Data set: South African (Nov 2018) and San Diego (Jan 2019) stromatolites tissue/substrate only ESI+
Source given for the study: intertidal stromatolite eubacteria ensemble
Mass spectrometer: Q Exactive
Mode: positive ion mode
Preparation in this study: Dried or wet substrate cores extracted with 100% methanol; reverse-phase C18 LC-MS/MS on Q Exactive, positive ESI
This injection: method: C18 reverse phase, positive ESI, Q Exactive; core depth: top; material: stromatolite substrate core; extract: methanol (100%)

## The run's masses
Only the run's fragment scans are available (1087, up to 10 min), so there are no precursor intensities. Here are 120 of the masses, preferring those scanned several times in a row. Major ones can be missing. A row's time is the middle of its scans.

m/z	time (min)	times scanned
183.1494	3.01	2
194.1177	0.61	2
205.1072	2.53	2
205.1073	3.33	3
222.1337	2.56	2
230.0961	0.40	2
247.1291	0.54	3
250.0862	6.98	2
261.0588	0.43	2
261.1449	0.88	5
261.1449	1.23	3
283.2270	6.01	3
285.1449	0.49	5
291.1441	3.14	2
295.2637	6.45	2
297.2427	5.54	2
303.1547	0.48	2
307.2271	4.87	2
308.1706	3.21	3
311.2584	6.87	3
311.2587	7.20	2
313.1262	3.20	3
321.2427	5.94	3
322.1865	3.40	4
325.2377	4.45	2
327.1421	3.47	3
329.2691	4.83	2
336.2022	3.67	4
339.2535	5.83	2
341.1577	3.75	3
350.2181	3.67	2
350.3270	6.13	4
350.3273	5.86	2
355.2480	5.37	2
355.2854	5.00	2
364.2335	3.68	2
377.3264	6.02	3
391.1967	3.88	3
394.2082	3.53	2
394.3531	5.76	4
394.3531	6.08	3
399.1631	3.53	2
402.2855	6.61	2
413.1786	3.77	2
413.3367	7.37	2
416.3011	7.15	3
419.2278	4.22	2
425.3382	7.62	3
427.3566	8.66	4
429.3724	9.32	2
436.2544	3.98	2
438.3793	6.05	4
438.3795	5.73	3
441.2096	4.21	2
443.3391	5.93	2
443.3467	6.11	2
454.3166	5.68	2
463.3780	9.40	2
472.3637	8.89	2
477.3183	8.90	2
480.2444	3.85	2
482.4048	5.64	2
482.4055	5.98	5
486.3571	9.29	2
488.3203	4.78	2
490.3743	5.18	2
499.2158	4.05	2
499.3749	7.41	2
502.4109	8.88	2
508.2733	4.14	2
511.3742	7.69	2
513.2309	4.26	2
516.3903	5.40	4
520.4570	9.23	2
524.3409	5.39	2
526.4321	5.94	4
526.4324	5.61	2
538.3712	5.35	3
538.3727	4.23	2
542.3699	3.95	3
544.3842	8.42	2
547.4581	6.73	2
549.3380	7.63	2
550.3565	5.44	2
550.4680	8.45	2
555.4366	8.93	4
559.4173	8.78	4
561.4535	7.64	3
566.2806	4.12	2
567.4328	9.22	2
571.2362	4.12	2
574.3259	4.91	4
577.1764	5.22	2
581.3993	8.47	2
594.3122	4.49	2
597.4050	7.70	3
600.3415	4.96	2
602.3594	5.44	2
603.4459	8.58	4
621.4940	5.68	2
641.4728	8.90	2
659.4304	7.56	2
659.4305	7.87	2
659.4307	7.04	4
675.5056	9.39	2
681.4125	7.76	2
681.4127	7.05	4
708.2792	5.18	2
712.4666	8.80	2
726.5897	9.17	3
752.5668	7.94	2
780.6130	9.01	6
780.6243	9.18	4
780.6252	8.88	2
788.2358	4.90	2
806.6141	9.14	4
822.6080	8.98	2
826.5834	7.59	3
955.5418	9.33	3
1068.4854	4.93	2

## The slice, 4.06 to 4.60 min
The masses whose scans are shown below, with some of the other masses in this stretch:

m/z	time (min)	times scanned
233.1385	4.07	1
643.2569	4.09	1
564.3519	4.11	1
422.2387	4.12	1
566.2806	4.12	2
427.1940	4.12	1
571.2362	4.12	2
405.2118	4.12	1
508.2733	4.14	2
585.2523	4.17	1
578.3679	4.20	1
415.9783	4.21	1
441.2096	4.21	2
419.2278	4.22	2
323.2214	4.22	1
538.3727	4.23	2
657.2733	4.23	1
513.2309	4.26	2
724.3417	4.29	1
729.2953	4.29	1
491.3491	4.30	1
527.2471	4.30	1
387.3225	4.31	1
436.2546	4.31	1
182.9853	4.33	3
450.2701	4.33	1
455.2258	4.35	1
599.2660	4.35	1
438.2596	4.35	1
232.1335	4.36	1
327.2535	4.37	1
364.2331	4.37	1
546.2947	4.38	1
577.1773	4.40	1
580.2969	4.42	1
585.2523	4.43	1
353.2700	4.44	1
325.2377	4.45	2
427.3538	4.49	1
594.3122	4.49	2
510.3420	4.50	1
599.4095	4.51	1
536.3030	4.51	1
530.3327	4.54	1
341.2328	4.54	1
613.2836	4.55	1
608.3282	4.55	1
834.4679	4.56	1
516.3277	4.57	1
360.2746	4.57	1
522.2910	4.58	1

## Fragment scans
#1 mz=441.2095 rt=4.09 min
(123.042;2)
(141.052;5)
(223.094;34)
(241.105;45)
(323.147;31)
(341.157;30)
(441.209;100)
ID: C20H34NaO9+; most likely C20H34O9 as [M+Na]+. No structure assigned. Estimated probability 0.98.
Peaks: 123.042: C5H8NaO2+; 141.052: C5H10NaO3+; 223.094: C10H16NaO4+; 241.105: C10H18NaO5+; 323.147: C15H24NaO6+ (loss of C5H10O3); 341.157: C15H26NaO7+ (loss of C5H8O2); 441.209: C20H34NaO9+ (precursor)

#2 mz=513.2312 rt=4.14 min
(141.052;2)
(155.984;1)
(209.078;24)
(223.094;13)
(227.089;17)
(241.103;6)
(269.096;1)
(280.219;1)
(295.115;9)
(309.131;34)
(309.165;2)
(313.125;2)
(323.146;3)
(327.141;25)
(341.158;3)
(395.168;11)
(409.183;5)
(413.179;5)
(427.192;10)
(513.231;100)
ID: C23H38NaO11+; most likely C23H38O11 as [M+Na]+. No structure assigned. Estimated probability 0.99.
Peaks: 141.052: C5H10NaO3+; 209.078: C9H14NaO4+; 223.094: C10H16NaO4+; 227.089: C9H16NaO5+; 295.115: C13H20NaO6+; 309.131: C14H22NaO6+; 313.125: C13H22NaO7+; 323.146: C15H24NaO6+ (loss of C8H14O5); 327.141: C14H24NaO7+ (loss of C9H14O4); 409.183: C19H30NaO8+ (loss of C4H8O3); 427.192: C19H32NaO9+ (loss of C4H6O2); 513.231: C23H38NaO11+ (precursor)

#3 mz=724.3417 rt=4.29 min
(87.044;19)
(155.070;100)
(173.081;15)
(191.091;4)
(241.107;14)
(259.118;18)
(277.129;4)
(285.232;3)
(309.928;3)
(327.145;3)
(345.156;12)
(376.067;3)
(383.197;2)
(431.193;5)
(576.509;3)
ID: C32H54NO17+; most likely C32H50O17 as [M+NH4]+. No structure assigned. Estimated probability 1.00.
Peaks: 87.044: C4H7O2+; 155.070: C8H11O3+; 173.081: C8H13O4+; 241.107: C12H17O5+; 259.118: C12H19O6+; 277.129: C12H21O7+; 345.156: C19H23NO5+•; 431.193: C20H31O10+
Ranked candidates for C32H50O17 [M+NH4]+: CC(O)CC(=O)OC(C)CC(=O)OC(C)CC(=O)OC(C)CC(=O)OC(C)CC(=O)OC(C)CC(=O)OC(C)CC(=O)OC(C)CC(=O)O (in silico) (0.24); other (0.76)

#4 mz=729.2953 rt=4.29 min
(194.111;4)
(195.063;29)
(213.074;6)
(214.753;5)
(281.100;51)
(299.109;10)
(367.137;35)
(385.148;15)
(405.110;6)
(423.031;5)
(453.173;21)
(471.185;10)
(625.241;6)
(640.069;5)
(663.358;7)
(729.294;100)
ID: Elutes with scan 3, and together they fit one molecule, C32H50O17, as [M+NH4]+ there and [M+Na]+ here. That would make the ion C32H50NaO17+.
Peaks: 195.063: C8H12NaO4+; 213.074: C8H14NaO5+; 281.100: C12H18NaO6+; 299.109: C12H20NaO7+; 367.137: C16H24NaO8+; 453.173: C20H30NaO10+; 729.294: C32H50NaO17+ (precursor)
Ranked candidates for C32H50O17 [M+Na]+: CC(O)CC(=O)OC(C)CC(=O)OC(C)CC(=O)OC(C)CC(=O)OC(C)CC(=O)OC(C)CC(=O)OC(C)CC(=O)OC(C)CC(=O)O (in silico) (0.23); other (0.77)

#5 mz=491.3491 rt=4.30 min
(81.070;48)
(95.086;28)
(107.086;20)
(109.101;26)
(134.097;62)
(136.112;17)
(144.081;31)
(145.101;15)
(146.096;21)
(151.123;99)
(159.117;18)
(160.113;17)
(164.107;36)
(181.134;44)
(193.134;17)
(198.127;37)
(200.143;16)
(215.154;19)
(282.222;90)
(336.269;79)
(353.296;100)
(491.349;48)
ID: Best ion formula, uncertain: C28H47N2O5+. Estimated probability 0.88.
Peaks: 81.070: C6H9+; 95.086: C7H11+; 107.086: C8H11+; 109.101: C8H13+; 134.097: C9H12N+; 136.112: C9H14N+; 144.081: C10H10N+; 145.101: C11H13+; 146.096: C10H12N+; 151.123: C9H15N2+; 159.117: C12H15+; 160.113: C11H14N+; 164.107: C10H14NO+; 181.134: C10H17N2O+; 193.134: C11H17N2O+; 198.127: C14H16N+; 200.143: C14H18N+; 215.154: C14H19N2+; 282.222: C20H28N+; 353.296: C24H37N2+ (loss of C4H10O5); 491.349: C28H47N2O5+ (precursor)

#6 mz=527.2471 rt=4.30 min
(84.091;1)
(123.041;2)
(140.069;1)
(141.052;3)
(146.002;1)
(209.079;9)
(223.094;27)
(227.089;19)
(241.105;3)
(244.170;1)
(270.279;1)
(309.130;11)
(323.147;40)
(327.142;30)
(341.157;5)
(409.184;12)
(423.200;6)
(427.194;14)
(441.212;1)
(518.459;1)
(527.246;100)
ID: C24H40NaO11+; most likely C24H40O11 as [M+Na]+. No structure assigned. Estimated probability 0.95.
Peaks: 123.041: C5H8NaO2+; 141.052: C5H10NaO3+; 209.079: C9H14NaO4+; 223.094: C10H16NaO4+; 227.089: C9H16NaO5+; 241.105: C10H18NaO5+; 309.130: C14H22NaO6+; 323.147: C15H24NaO6+; 327.142: C14H24NaO7+; 341.157: C15H26NaO7+ (loss of C9H14O4); 409.184: C19H30NaO8+ (loss of C5H10O3); 527.246: C24H40NaO11+ (precursor)

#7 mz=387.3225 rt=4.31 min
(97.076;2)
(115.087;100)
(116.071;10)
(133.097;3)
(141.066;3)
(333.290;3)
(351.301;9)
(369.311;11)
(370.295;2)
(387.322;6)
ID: Tentatively 3-hydroxyhexadecanoyl ornithine, CCCCCCCCCCCCCC(O)CC(=O)NC(CCCN)C(=O)O or a related isomer (C21H42N2O4, [M+H]+). Estimated probability 0.62.
Peaks: 115.087: C5H11N2O+; 116.071: C5H10NO2+; 351.301: C21H39N2O2+ (loss of 2 H2O); 369.311: C21H41N2O3+ (loss of H2O); 387.322: C21H43N2O4+ (precursor)

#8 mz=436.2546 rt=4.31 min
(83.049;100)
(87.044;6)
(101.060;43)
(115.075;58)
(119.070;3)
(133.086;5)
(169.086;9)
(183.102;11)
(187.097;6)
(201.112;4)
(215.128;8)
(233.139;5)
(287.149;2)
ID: C20H38NO9+; most likely C20H34O9 as [M+NH4]+. No structure assigned. Estimated probability 0.99.
Peaks: 83.049: C5H7O+; 87.044: C4H7O2+; 101.060: C5H9O2+; 115.075: C6H11O2+; 133.086: C6H13O3+; 169.086: C9H13O3+; 183.102: C10H15O3+; 187.097: C9H15O4+; 215.128: C11H19O4+; 233.139: C11H21O5+

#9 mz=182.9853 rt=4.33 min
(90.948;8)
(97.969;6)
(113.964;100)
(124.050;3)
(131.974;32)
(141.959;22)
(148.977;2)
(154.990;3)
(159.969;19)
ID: Reads as inorganic or metal-containing ion. Estimated probability 0.80.

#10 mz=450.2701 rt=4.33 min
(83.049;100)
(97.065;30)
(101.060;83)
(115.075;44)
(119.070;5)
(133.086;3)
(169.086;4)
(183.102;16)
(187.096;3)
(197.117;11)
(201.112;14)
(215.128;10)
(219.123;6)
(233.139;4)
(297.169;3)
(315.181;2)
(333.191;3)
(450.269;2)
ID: C21H40NO9+; most likely C21H36O9 as [M+NH4]+. No structure assigned. Estimated probability 0.97.
Peaks: 83.049: C5H7O+; 97.065: C6H9O+; 101.060: C5H9O2+; 115.075: C6H11O2+; 119.070: C5H11O3+; 169.086: C9H13O3+; 183.102: C10H15O3+; 197.117: C11H17O3+; 201.112: C10H17O4+; 215.128: C11H19O4+; 219.123: C10H19O5+; 450.269: C21H40NO9+ (precursor)

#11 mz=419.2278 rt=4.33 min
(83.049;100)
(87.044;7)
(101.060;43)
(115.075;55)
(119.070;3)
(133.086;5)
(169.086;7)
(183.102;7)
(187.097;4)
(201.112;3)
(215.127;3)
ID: This mass peaks at the same time as that of scan 1, and together they fit one molecule, C20H34O9, as [M+Na]+ there and [M+H]+ here. So this ion is probably C20H35O9+.
Peaks: 83.049: C5H7O+; 87.044: C4H7O2+; 101.060: C5H9O2+; 115.075: C6H11O2+; 133.086: C6H13O3+; 169.086: C9H13O3+; 183.102: C10H15O3+

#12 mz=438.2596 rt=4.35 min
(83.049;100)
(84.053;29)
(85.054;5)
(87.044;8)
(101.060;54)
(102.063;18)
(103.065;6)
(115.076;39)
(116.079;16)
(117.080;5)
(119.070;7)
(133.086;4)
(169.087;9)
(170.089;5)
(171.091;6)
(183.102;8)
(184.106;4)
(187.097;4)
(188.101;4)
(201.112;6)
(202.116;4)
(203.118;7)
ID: Low-mass fragments fit 171.091 C11H11N2+, 169.087 C9H13O3+, 119.070 C5H11O3+, 115.076 C6H11O2+, 101.060 C5H9O2+, 87.044 C4H7O2+, 83.049 C5H7O+. Tentative formulas, best first: C22H36N3O6+ 0.12. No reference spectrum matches.

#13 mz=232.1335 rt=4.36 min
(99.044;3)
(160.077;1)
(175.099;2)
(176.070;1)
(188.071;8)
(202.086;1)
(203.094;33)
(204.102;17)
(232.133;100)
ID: Level 2: 7-Diethylamino-4-methylcoumarin | C14H17NO2 | [M+H]+ | CCN(CC)c1ccc2c(C)cc(=O)oc2c1.
Peaks: 160.077: C10H10NO+ (loss of C4H8O); 176.070: C10H10NO2+ (loss of C4H8); 188.071: C11H10NO2+ (loss of C3H8); 202.086: C12H12NO2+ (loss of C2H6); 203.094: C12H13NO2+•; 204.102: C12H14NO2+ (loss of C2H4); 232.133: C14H18NO2+ (precursor)

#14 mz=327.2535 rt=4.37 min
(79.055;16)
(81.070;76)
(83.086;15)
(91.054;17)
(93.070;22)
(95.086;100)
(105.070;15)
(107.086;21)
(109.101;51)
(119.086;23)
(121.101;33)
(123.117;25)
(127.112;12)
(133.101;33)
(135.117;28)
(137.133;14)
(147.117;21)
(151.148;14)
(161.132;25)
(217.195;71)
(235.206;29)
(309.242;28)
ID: Tentatively the lipid MG 16:2 (C19H34O4, [M+H]+). Estimated probability 0.68.
Peaks: 79.055: C6H7+; 81.070: C6H9+; 83.086: C6H11+; 91.054: C7H7+; 93.070: C7H9+; 95.086: C7H11+; 105.070: C8H9+; 107.086: C8H11+; 109.101: C8H13+; 119.086: C9H11+; 121.101: C9H13+; 123.117: C9H15+; 127.112: C8H15O+; 133.101: C10H13+; 135.117: C10H15+ (loss of C9H20O4); 137.133: C10H17+ (loss of C9H18O4); 147.117: C11H15+; 151.148: C11H19+ (loss of C8H16O4); 161.132: C12H17+; 217.195: C16H25+; 235.206: C16H27O+ (loss of C3H8O3); 309.242: C19H33O3+ (loss of H2O)

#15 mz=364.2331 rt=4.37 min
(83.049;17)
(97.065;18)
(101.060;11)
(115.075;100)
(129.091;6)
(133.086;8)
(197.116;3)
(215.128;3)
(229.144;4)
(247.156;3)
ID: Best ion formula, uncertain: C17H34NO7+. Estimated probability 0.51.
Peaks: 83.049: C5H7O+; 97.065: C6H9O+; 101.060: C5H9O2+; 115.075: C6H11O2+; 129.091: C7H13O2+; 133.086: C6H13O3+; 229.144: C12H21O4+ (loss of C5H13NO3)

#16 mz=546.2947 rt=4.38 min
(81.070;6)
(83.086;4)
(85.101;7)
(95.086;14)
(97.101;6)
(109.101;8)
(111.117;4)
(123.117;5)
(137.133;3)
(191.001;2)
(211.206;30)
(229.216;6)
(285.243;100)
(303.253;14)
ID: Tentatively the lipid SQMG 14:0 (C23H44O11S, [M+NH4]+). Estimated probability 0.67.
Peaks: 81.070: C6H9+; 85.101: C6H13+; 95.086: C7H11+; 97.101: C7H13+; 109.101: C8H13+; 123.117: C9H15+; 211.206: C14H27O+; 229.216: C14H29O2+; 285.243: C17H33O3+; 303.253: C17H35O4+

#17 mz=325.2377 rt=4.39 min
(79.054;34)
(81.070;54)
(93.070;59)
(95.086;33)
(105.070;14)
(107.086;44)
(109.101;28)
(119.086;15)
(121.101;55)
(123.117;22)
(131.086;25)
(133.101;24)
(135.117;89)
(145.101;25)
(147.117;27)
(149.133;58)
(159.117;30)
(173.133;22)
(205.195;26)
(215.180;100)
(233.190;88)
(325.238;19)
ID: Likely the lipid MG 16:3 (C19H32O4, [M+H]+). Estimated probability 0.88.
Peaks: 79.054: C6H7+; 81.070: C6H9+; 93.070: C7H9+; 95.086: C7H11+; 105.070: C8H9+; 107.086: C8H11+; 109.101: C8H13+; 119.086: C9H11+; 121.101: C9H13+; 123.117: C9H15+; 131.086: C10H11+; 133.101: C10H13+ (loss of C9H20O4); 135.117: C10H15+ (loss of C9H18O4); 145.101: C11H13+; 147.117: C11H15+ (loss of C8H18O4); 149.133: C11H17+ (loss of C8H16O4); 159.117: C12H15+; 173.133: C13H17+; 205.195: C15H25+ (loss of C4H8O4); 215.180: C16H23+; 233.190: C16H25O+ (loss of C3H8O3); 325.238: C19H33O4+ (precursor)

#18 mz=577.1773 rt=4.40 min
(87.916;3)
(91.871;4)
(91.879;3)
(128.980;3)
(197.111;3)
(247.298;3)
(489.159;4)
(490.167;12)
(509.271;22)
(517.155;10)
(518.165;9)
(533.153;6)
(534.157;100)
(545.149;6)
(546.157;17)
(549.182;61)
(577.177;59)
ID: Formula only (level 4): C24H32O16, [M+H]+.
Peaks: 489.159: C21H29O13+ (loss of C3H4O3); 490.167: C21H30O13+•; 517.155: C22H29O14+ (loss of C2H4O2); 533.153: C22H29O15+ (loss of C2H4O); 534.157: C22H30O15+•; 545.149: C23H29O15+ (loss of CH4O); 546.157: C23H30O15+•; 549.182: C23H33O15+ (loss of CO); 577.177: C24H33O16+ (precursor)

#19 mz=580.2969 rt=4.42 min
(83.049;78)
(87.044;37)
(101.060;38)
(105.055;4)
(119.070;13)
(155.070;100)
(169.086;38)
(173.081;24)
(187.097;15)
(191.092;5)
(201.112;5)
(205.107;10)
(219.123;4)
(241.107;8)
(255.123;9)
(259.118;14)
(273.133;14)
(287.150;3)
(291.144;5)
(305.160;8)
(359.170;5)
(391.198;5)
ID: C26H46NO13+; most likely C26H42O13 as [M+NH4]+. No structure assigned. Estimated probability 0.99. Class: Carboxylic acids and derivatives.
Peaks: 83.049: C5H7O+; 87.044: C4H7O2+; 101.060: C5H9O2+; 119.070: C5H11O3+; 155.070: C8H11O3+; 169.086: C9H13O3+; 173.081: C8H13O4+; 187.097: C9H15O4+; 191.092: C8H15O5+; 201.112: C10H17O4+; 205.107: C9H17O5+; 241.107: C12H17O5+; 255.123: C13H19O5+; 259.118: C12H19O6+; 273.133: C13H21O6+; 291.144: C13H23O7+; 305.160: C14H25O7+; 359.170: C17H27O8+; 391.198: C18H31O9+ (loss of C8H15NO4)

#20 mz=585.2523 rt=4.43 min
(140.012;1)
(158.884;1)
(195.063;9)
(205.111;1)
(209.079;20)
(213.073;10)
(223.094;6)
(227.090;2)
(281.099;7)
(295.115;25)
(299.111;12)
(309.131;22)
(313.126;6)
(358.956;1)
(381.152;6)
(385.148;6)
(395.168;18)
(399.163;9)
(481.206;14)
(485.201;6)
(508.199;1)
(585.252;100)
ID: Elutes with scan 19, and the two masses fit one molecule, C26H42O13, as [M+NH4]+ there and [M+Na]+ here. The ion is then C26H42NaO13+.
Peaks: 195.063: C8H12NaO4+; 209.079: C9H14NaO4+; 213.073: C8H14NaO5+; 223.094: C10H16NaO4+; 227.090: C9H16NaO5+; 281.099: C12H18NaO6+; 295.115: C13H20NaO6+; 299.111: C12H20NaO7+; 309.131: C14H22NaO6+; 313.126: C13H22NaO7+; 381.152: C17H26NaO8+; 395.168: C18H28NaO8+ (loss of C8H14O5); 399.163: C17H28NaO9+ (loss of C9H14O4); 585.252: C26H42NaO13+ (precursor)

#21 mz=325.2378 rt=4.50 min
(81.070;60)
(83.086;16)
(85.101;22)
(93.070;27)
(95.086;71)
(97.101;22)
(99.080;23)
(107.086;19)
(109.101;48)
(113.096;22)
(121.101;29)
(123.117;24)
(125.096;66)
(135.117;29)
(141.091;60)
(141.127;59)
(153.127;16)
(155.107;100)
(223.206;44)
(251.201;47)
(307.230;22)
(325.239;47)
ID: Composition C19H33O4+; not identified further. Estimated probability 0.99.
Peaks: 81.070: C6H9+; 83.086: C6H11+; 85.101: C6H13+; 93.070: C7H9+; 95.086: C7H11+; 97.101: C7H13+; 99.080: C6H11O+; 107.086: C8H11+; 109.101: C8H13+; 113.096: C7H13O+; 121.101: C9H13+; 123.117: C9H15+; 125.096: C8H13O+; 135.117: C10H15+ (loss of C9H18O4); 141.091: C8H13O2+ (loss of C11H20O2); 141.127: C9H17O+ (loss of C10H16O3); 153.127: C10H17O+ (loss of C9H16O3); 155.107: C9H15O2+ (loss of C10H18O2); 223.206: C15H27O+ (loss of C4H6O3); 251.201: C16H27O2+ (loss of C3H6O2); 325.239: C19H33O4+ (precursor)

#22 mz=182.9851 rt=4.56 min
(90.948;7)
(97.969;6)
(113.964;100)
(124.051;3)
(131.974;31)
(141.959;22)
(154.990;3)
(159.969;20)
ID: Reads as inorganic or metal-containing ion. Estimated probability 0.80.

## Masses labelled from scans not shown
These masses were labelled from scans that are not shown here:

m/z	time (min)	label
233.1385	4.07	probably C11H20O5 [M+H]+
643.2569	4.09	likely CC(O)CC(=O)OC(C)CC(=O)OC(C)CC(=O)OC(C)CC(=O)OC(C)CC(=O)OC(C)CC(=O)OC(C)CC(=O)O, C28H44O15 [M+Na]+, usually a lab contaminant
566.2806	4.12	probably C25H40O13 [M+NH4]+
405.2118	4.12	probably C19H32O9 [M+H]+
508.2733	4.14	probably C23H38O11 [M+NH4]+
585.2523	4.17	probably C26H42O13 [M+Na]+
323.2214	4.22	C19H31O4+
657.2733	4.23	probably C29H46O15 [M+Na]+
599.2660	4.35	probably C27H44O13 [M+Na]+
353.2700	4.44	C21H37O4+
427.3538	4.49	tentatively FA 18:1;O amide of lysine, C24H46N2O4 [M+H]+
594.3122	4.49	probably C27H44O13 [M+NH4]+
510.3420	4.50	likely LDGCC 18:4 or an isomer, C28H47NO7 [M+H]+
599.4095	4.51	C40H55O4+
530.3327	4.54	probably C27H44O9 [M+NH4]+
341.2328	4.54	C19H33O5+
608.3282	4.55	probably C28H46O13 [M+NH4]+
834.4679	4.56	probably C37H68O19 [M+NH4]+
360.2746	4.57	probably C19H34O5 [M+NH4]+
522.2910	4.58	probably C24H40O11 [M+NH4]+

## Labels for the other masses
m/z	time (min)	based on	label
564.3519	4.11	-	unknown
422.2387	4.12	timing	probably [M+NH4]+ of the molecule that gives 405.2118 (C19H32O9)
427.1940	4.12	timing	probably [M+Na]+ of the molecule that gives 405.2118 (C19H32O9)
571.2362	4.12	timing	probably [M+Na]+ of the molecule that gives 566.2806 (C25H40O13)
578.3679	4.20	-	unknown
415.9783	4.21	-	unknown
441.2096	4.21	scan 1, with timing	probably [M+Na]+ of the molecule that gives 419.2278 (C20H34O9)
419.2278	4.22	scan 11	probably C20H34O9 [M+H]+
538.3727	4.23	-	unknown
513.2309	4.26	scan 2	probably C23H38O11 [M+Na]+
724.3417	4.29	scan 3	probably C32H50O17 [M+NH4]+
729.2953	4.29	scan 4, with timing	probably [M+Na]+ of the molecule that gives 724.3417 (C32H50O17)
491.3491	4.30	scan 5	tentatively C28H47N2O5+
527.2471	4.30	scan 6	probably C24H40O11 [M+Na]+
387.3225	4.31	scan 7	tentatively 3-hydroxyhexadecanoyl ornithine or an isomer, C21H42N2O4 [M+H]+
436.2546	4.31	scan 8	probably C20H34O9 [M+NH4]+
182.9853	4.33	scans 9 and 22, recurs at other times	probably an inorganic or metal-containing ion (perhaps background, or a peak's tail)
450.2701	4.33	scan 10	probably C21H36O9 [M+NH4]+
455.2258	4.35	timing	probably [M+Na]+ of the molecule that gives 450.2701 (C21H36O9)
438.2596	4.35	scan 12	unknown
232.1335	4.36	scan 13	putatively 7-Diethylamino-4-methylcoumarin, C14H17NO2 [M+H]+, usually a lab contaminant
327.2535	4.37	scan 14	tentatively MG 16:2, C19H34O4 [M+H]+
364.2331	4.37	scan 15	tentatively C17H34NO7+
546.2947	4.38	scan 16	tentatively SQMG 14:0, C23H44O11S [M+NH4]+
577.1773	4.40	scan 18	probably C24H32O16 [M+H]+
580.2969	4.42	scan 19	probably C26H42O13 [M+NH4]+
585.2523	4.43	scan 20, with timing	probably [M+Na]+ of the molecule that gives 580.2969 (C26H42O13)
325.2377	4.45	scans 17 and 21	likely MG 16:3, C19H32O4 [M+H]+
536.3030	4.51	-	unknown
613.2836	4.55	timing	probably [M+Na]+ of the molecule that gives 608.3282 (C28H46O13)
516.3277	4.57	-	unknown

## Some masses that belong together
- At 4.12 min, 2 masses probably come from one molecule, C25H40O13: 566.2806 [M+NH4]+ and 571.2362 [M+Na]+.
- At 4.12 min, 3 masses probably come from one molecule, C19H32O9: 405.2118 [M+H]+, 427.1940 [M+Na]+ and 422.2387 [M+NH4]+.
- At 4.22 min, 2 masses probably come from one molecule, C20H34O9: 419.2278 [M+H]+ and 441.2096 [M+Na]+.
- At 4.29 min, 2 masses probably come from one molecule, C32H50O17: 724.3417 [M+NH4]+ and 729.2953 [M+Na]+.
- At 4.33 min, 2 masses probably come from one molecule, C21H36O9: 450.2701 [M+NH4]+ and 455.2258 [M+Na]+.
- At 4.42 min, 2 masses probably come from one molecule, C26H42O13: 580.2969 [M+NH4]+ and 585.2523 [M+Na]+.
- At 4.55 min, 2 masses probably come from one molecule, C28H46O13: 608.3282 [M+NH4]+ and 613.2836 [M+Na]+.